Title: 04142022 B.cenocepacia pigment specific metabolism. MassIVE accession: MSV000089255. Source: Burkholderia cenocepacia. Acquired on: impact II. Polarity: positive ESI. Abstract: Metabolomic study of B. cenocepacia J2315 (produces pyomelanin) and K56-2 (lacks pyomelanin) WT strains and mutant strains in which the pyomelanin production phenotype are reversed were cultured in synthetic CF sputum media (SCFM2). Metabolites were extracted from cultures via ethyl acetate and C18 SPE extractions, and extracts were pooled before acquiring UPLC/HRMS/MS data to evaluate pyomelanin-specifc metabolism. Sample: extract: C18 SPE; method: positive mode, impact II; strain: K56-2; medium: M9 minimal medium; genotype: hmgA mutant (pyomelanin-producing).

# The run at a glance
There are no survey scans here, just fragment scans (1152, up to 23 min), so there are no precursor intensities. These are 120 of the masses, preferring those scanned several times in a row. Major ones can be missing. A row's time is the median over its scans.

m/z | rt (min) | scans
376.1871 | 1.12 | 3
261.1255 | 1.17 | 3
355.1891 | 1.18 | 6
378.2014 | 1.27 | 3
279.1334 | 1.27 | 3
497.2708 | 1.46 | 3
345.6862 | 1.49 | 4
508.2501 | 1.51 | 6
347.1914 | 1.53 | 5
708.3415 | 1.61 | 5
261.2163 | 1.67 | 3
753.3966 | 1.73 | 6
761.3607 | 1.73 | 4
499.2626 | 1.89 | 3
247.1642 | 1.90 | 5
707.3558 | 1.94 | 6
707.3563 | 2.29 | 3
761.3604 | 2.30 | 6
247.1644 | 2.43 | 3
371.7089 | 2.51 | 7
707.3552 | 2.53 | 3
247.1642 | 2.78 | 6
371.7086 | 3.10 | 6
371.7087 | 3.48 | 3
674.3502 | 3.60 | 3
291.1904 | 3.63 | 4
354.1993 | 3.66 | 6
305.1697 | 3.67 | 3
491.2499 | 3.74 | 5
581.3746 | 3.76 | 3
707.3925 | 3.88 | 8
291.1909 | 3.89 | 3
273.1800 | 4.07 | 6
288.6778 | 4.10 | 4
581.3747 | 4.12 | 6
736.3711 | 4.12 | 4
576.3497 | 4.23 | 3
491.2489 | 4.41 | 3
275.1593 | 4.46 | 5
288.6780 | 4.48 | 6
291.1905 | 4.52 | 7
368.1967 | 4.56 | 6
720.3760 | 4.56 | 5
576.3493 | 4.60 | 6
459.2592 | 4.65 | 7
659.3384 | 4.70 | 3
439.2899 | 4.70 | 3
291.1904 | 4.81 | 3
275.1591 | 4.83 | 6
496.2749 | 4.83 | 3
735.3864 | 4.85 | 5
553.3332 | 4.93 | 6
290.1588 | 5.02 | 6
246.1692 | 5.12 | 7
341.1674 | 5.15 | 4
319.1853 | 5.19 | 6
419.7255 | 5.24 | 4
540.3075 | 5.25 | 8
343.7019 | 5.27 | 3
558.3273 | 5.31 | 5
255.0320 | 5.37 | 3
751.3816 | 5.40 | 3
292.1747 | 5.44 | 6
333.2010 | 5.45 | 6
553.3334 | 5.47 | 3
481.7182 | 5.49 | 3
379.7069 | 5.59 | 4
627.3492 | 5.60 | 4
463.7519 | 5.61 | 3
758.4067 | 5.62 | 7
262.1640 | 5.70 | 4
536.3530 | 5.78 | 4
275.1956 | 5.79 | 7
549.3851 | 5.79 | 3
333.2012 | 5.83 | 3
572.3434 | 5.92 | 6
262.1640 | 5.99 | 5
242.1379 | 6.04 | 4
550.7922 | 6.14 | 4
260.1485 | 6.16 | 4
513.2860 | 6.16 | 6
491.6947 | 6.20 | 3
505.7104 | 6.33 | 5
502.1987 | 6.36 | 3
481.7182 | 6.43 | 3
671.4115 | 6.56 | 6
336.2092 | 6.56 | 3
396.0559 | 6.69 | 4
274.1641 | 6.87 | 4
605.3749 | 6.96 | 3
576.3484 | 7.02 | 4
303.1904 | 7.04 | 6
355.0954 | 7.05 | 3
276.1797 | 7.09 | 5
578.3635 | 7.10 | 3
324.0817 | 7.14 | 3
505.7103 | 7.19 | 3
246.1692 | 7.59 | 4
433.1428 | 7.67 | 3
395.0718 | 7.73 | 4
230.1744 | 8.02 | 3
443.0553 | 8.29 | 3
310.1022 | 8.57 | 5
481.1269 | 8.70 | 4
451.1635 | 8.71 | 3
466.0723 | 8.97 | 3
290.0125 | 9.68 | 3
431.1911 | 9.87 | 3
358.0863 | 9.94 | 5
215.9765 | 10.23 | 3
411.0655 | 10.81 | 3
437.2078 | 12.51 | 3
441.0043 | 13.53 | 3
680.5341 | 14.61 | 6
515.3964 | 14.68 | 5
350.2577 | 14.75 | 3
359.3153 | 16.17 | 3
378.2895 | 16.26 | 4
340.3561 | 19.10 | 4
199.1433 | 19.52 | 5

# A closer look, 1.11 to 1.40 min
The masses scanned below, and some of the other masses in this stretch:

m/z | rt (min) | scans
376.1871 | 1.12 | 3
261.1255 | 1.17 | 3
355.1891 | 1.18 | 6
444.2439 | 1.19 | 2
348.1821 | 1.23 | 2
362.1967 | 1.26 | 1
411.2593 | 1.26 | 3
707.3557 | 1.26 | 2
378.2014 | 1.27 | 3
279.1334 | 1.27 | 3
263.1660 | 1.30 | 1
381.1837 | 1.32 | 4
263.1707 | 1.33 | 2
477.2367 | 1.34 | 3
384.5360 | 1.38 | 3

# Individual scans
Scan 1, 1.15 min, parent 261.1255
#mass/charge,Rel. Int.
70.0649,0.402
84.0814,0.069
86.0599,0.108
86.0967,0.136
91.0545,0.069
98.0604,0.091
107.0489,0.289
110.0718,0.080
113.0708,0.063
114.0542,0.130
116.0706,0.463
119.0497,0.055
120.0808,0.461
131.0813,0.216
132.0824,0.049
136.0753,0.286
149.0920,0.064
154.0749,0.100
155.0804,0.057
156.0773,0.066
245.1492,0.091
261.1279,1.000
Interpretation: Fragments with one fitting formula: 120.0808 C8H10N+, 116.0706 C5H10NO2+, 113.0708 C5H9N2O+, 91.0545 C7H7+, 86.0967 C5H12N+, 86.0599 C4H8NO+, 84.0814 C5H10N+, 70.0649 C4H8N+. Commonly read as 120.0808 (phenylalanine immonium), 86.0967 (leucine or isoleucine immonium), 70.0649 (proline immonium), though other structures fit. Candidate ion formulas, none certain: C11H21N2O3S+ 0.39. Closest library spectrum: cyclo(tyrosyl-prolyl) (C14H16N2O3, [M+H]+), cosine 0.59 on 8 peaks; too weak to name it.

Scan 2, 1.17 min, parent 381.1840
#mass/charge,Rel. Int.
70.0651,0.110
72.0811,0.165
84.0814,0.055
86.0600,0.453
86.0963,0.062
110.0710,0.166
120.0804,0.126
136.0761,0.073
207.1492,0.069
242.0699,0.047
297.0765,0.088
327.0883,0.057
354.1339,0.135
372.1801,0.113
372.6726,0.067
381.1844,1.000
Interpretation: Fragments with one fitting formula: 86.0963 C5H12N+, 86.0600 C4H8NO+, 84.0814 C5H10N+, 72.0811 C4H10N+, 70.0651 C4H8N+. Commonly read as 70.0651 (proline immonium), though other structures fit. Candidate ion formulas, none certain: C22H26ClN4+ 0.17. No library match.

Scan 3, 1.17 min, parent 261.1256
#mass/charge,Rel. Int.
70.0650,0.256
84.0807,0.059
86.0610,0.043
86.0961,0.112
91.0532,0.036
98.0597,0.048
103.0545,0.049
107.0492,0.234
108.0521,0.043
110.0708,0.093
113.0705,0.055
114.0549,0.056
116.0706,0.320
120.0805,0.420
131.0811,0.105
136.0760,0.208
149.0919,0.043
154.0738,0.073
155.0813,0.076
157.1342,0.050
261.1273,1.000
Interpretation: Best ion formula, uncertain: C11H21N2O3S+. The call may need more than this one scan. Estimated probability 0.63.
Peaks:
- m/z 261.1273 precursor
- m/z 157.1342 C8H17N2O+
- m/z 155.0813 C7H11N2O2+
- m/z 149.0919 C5H13N2O3+
- m/z 136.0760 C8H10NO+
- m/z 120.0805 C8H10N+
- m/z 116.0706 C5H10NO2+
- m/z 114.0549 C5H8NO2+
- m/z 113.0705 C5H9N2O+
- m/z 107.0492 C7H7O+
- m/z 103.0545 C8H7+
- m/z 98.0597 C5H8NO+
- m/z 91.0532 C7H7+
- m/z 86.0961 C5H12N+
- m/z 86.0610 C4H8NO+
- m/z 84.0807 C5H10N+
- m/z 70.0650 C4H8N+

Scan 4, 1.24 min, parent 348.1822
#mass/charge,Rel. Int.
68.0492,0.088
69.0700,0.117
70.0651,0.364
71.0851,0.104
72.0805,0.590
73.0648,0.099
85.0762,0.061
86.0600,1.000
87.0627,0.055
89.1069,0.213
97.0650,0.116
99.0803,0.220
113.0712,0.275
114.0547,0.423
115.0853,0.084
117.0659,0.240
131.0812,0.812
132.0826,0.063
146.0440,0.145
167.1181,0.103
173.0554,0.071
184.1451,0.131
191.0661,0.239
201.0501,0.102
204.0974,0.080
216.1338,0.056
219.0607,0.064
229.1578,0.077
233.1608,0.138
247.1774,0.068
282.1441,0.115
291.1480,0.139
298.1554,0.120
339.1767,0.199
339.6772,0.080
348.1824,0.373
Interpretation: Fragments with one fitting formula: 115.0853 C5H11N2O+, 114.0547 C5H8NO2+, 113.0712 C5H9N2O+, 89.1069 C4H13N2+, 86.0600 C4H8NO+, 85.0762 C4H9N2+, 72.0805 C4H10N+, 71.0851 C5H11+, 70.0651 C4H8N+, 69.0700 C5H9+, 68.0492 C4H6N+. Commonly read as 70.0651 (proline immonium), though other structures fit. Formula: undetermined. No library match.

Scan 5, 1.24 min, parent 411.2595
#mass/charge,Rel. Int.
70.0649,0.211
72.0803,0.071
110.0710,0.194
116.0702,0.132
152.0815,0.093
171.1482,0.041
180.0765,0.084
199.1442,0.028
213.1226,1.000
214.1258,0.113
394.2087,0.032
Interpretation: Likely CC(C)C(N)C(=O)NC(C(=O)N1CCCC1C(=O)N1CCCC1C(=O)O)C(C)C or a close isomer (C20H34N4O5, [M+H]+). Estimated probability 0.74. Likely class: Polypeptides.
Peaks:
- m/z 213.1226 C10H17N2O3+
- m/z 180.0765 C8H10N3O2+
- m/z 171.1482 C9H19N2O+
- m/z 152.0815 C7H10N3O+
- m/z 116.0702 C5H10NO2+
- m/z 110.0710 C5H8N3+
- m/z 72.0803 C4H10N+
- m/z 70.0649 C4H8N+

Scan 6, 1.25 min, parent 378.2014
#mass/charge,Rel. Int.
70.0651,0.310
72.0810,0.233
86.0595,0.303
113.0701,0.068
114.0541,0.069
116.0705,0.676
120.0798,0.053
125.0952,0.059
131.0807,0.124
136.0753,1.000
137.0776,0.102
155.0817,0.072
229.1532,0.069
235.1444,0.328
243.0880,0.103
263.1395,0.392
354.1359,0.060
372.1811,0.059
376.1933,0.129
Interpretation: Ion C19H28N3O5+, likely [M+H]+ of C19H27N3O5; structure open. Estimated probability 0.95. Likely class: Carboxylic acids and derivatives.
Chance of each structure for C19H27N3O5 [M+H]+:
- 0.27 Val-Tyr-Pro, CC(C)C(N)C(=O)NC(Cc1ccc(O)cc1)C(=O)N1CCCC1C(=O)O
- 0.20 Tyr-Val-Pro, CC(C)C(NC(=O)C(N)Cc1ccc(O)cc1)C(=O)N1CCCC1C(=O)O
- 0.53 not listed
Peaks:
- m/z 263.1395 C14H19N2O3+
- m/z 235.1444 C13H19N2O2+
- m/z 229.1532 C11H21N2O3+
- m/z 155.0817 C7H11N2O2+
- m/z 136.0753 C8H10NO+
- m/z 125.0952 C8H13O+
- m/z 120.0798 C8H10N+
- m/z 116.0705 C5H10NO2+
- m/z 114.0541 C5H8NO2+
- m/z 113.0701 C5H9N2O+
- m/z 86.0595 C4H8NO+
- m/z 72.0810 C4H10N+
- m/z 70.0651 C4H8N+

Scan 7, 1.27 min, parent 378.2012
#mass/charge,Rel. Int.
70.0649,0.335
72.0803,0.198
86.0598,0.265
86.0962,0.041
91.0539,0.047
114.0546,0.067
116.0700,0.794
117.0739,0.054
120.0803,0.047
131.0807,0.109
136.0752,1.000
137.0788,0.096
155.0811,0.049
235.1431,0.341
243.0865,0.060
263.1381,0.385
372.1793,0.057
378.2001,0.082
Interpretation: Ion C19H28N3O5+, likely [M+H]+ of C19H27N3O5; structure open. Estimated probability 0.97. Likely class: Carboxylic acids and derivatives.
Chance of each structure for C19H27N3O5 [M+H]+:
- 0.27 Val-Tyr-Pro, CC(C)C(N)C(=O)NC(Cc1ccc(O)cc1)C(=O)N1CCCC1C(=O)O
- 0.20 Tyr-Val-Pro, CC(C)C(NC(=O)C(N)Cc1ccc(O)cc1)C(=O)N1CCCC1C(=O)O
- 0.53 not listed
Peaks:
- m/z 378.2001 precursor
- m/z 263.1381 C14H19N2O3+
- m/z 235.1431 C13H19N2O2+
- m/z 155.0811 C7H11N2O2+
- m/z 136.0752 C8H10NO+
- m/z 120.0803 C8H10N+
- m/z 116.0700 C5H10NO2+
- m/z 114.0546 C5H8NO2+
- m/z 91.0539 C7H7+
- m/z 86.0962 C5H12N+
- m/z 86.0598 C4H8NO+
- m/z 72.0803 C4H10N+
- m/z 70.0649 C4H8N+

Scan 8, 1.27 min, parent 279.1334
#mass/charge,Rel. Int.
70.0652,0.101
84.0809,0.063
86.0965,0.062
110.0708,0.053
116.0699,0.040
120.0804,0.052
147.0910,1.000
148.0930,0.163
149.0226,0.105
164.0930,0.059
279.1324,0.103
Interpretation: Likely alpha-ribazole, Cc1cc2ncn(C3OC(CO)C(O)C3O)c2cc1C (C14H18N2O4, [M+H]+). Estimated probability 0.80. Likely class: Nucleoside and nucleotide analogues.
Chance of each structure for C14H18N2O4 [M+H]+:
- 0.80 alpha-ribazole, Cc1cc2ncn(C3OC(CO)C(O)C3O)c2cc1C
- 0.20 not listed
Peaks:
- m/z 279.1324 precursor
- m/z 164.0930 C6H14NO4+
- m/z 149.0226 C8H5O3+
- m/z 147.0910 C9H11N2+ from *n1cnc2cc(C)c(C)cc21
- m/z 120.0804 C8H10N+
- m/z 116.0699 C5H10NO2+
- m/z 86.0965 C5H12N+
- m/z 84.0809 C5H10N+
- m/z 70.0652 C4H8N+

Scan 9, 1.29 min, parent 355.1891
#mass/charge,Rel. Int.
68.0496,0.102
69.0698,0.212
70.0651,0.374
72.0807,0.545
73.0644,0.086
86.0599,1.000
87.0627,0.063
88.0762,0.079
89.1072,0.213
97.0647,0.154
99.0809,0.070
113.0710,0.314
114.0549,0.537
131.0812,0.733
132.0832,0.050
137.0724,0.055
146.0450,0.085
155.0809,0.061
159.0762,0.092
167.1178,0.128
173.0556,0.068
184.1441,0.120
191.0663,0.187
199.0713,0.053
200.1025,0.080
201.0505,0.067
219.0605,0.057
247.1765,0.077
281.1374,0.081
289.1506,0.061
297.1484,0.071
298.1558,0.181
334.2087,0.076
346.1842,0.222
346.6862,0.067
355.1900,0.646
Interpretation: Fragments with one fitting formula: 114.0549 C5H8NO2+, 113.0710 C5H9N2O+, 89.1072 C4H13N2+, 88.0762 C4H10NO+, 86.0599 C4H8NO+, 72.0807 C4H10N+, 70.0651 C4H8N+, 69.0698 C5H9+, 68.0496 C4H6N+. Commonly read as 70.0651 (proline immonium), though other structures fit. Formula: undetermined. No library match.

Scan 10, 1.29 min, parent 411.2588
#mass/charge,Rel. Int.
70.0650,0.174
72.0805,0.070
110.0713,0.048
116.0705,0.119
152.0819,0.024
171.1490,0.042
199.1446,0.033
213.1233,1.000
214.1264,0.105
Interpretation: Likely CC(C)C(N)C(=O)NC(C(=O)N1CCCC1C(=O)N1CCCC1C(=O)O)C(C)C or a close isomer (C20H34N4O5, [M+H]+). Estimated probability 0.76. Likely class: Polypeptides.
Peaks:
- m/z 213.1233 C10H17N2O3+
- m/z 171.1490 C9H19N2O+
- m/z 116.0705 C5H10NO2+
- m/z 110.0713 C5H8N3+
- m/z 72.0805 C4H10N+
- m/z 70.0650 C4H8N+

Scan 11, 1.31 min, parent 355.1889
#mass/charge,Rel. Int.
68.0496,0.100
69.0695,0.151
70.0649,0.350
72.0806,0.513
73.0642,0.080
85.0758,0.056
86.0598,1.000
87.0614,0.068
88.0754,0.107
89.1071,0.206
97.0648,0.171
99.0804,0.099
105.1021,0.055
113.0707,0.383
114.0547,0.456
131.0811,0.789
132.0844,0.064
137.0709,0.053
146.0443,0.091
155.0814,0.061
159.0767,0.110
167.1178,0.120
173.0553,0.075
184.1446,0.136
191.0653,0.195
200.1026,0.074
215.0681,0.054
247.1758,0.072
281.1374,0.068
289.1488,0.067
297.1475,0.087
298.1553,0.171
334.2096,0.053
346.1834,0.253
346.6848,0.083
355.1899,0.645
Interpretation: Fragments with one fitting formula: 114.0547 C5H8NO2+, 113.0707 C5H9N2O+, 105.1021 C4H13N2O+, 89.1071 C4H13N2+, 88.0754 C4H10NO+, 86.0598 C4H8NO+, 85.0758 C4H9N2+, 72.0806 C4H10N+, 70.0649 C4H8N+, 69.0695 C5H9+, 68.0496 C4H6N+. Commonly read as 70.0649 (proline immonium), though other structures fit. Candidate ion formulas, none certain: C14H31N2O6S+ 0.09. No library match.

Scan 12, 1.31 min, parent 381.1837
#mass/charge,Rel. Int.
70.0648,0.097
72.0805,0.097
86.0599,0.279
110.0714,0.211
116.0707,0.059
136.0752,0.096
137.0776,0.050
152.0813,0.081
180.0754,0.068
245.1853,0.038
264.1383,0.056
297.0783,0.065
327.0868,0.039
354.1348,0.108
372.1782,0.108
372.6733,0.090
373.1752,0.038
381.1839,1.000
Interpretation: Fragments with one fitting formula: 116.0707 C5H10NO2+, 86.0599 C4H8NO+, 72.0805 C4H10N+, 70.0648 C4H8N+. Commonly read as 70.0648 (proline immonium), though other structures fit. Formula: undetermined. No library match.

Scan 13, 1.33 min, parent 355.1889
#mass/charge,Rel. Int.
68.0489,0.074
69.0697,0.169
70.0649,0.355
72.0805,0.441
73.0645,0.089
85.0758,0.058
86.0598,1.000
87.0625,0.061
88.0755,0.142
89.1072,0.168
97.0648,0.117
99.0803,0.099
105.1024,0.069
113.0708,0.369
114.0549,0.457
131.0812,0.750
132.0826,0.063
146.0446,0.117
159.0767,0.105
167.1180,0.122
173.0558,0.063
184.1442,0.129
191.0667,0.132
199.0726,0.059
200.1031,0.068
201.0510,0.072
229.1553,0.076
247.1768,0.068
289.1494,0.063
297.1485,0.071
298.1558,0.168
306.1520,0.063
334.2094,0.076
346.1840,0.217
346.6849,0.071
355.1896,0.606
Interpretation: Fragments with one fitting formula: 114.0549 C5H8NO2+, 113.0708 C5H9N2O+, 105.1024 C4H13N2O+, 89.1072 C4H13N2+, 88.0755 C4H10NO+, 86.0598 C4H8NO+, 85.0758 C4H9N2+, 72.0805 C4H10N+, 70.0649 C4H8N+, 69.0697 C5H9+. Commonly read as 70.0649 (proline immonium), though other structures fit. Candidate ion formulas, none certain: C14H31N2O6S+ 0.09. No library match.

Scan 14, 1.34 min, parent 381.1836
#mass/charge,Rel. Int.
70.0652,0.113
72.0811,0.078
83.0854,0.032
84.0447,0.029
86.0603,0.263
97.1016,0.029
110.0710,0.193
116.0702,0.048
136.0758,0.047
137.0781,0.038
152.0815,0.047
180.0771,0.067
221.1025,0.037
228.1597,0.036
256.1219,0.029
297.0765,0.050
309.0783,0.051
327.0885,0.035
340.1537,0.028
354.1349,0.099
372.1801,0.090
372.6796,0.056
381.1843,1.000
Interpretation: Fragments with one fitting formula: 116.0702 C5H10NO2+, 97.1016 C7H13+, 86.0603 C4H8NO+, 84.0447 C4H6NO+, 83.0854 C6H11+, 72.0811 C4H10N+, 70.0652 C4H8N+. Commonly read as 70.0652 (proline immonium), though other structures fit. Formula: undetermined. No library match.

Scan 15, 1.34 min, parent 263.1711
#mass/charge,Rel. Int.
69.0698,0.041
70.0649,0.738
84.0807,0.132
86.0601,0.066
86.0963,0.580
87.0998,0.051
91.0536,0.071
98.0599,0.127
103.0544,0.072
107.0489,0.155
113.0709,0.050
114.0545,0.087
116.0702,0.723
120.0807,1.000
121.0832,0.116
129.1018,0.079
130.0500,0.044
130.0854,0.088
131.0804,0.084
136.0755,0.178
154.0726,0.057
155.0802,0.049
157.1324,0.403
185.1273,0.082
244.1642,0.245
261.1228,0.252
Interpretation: Fragments with one fitting formula: 116.0702 C5H10NO2+, 86.0963 C5H12N+, 86.0601 C4H8NO+, 84.0807 C5H10N+, 70.0649 C4H8N+. Commonly read as 86.0963 (leucine or isoleucine immonium), 70.0649 (proline immonium), though other structures fit. Candidate ion formulas, none certain: C10H23N4O4+ 0.15. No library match.

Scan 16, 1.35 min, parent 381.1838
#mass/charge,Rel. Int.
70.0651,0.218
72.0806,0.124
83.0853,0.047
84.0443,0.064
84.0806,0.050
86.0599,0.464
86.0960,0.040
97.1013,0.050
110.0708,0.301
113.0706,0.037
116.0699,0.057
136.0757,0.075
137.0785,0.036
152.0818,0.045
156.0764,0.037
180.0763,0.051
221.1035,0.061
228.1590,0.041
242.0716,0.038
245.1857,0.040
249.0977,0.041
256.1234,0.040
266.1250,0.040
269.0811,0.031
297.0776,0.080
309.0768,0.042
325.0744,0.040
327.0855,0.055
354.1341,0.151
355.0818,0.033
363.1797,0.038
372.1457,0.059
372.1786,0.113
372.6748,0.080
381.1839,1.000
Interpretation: Fragments with one fitting formula: 116.0699 C5H10NO2+, 97.1013 C7H13+, 86.0960 C5H12N+, 86.0599 C4H8NO+, 84.0806 C5H10N+, 84.0443 C4H6NO+, 83.0853 C6H11+, 72.0806 C4H10N+, 70.0651 C4H8N+. Commonly read as 70.0651 (proline immonium), though other structures fit. Formula: undetermined. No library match.

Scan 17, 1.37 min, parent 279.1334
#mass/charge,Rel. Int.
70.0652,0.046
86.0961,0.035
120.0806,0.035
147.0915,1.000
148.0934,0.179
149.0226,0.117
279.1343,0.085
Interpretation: Likely alpha-ribazole, Cc1cc2ncn(C3OC(CO)C(O)C3O)c2cc1C (C14H18N2O4, [M+H]+). Estimated probability 0.81. Likely class: Nucleoside and nucleotide analogues.
Chance of each structure for C14H18N2O4 [M+H]+:
- 0.81 alpha-ribazole, Cc1cc2ncn(C3OC(CO)C(O)C3O)c2cc1C
- 0.19 not listed
Peaks:
- m/z 279.1343 precursor
- m/z 149.0226 C8H5O3+
- m/z 147.0915 C9H11N2+ from *n1cnc2cc(C)c(C)cc21
- m/z 70.0652 C4H8N+

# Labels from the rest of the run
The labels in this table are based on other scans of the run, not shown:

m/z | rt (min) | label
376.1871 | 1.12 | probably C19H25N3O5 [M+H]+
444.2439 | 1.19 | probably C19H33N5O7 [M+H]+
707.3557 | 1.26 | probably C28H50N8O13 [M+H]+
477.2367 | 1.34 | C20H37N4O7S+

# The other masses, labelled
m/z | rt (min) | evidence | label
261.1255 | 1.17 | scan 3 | tentatively C11H21N2O3S+
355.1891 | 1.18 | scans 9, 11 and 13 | unlabelled
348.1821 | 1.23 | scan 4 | unlabelled
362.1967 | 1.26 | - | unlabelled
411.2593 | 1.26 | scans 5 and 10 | likely CC(C)C(N)C(=O)NC(C(=O)N1CCCC1C(=O)N1CCCC1C(=O)O)C(C)C or an isomer, C20H34N4O5 [M+H]+
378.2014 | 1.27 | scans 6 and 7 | probably C19H27N3O5 [M+H]+
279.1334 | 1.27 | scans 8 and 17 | likely alpha-ribazole, C14H18N2O4 [M+H]+
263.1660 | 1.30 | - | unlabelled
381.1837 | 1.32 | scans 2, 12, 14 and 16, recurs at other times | unlabelled (perhaps background, or a peak's tail)
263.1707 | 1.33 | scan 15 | unlabelled
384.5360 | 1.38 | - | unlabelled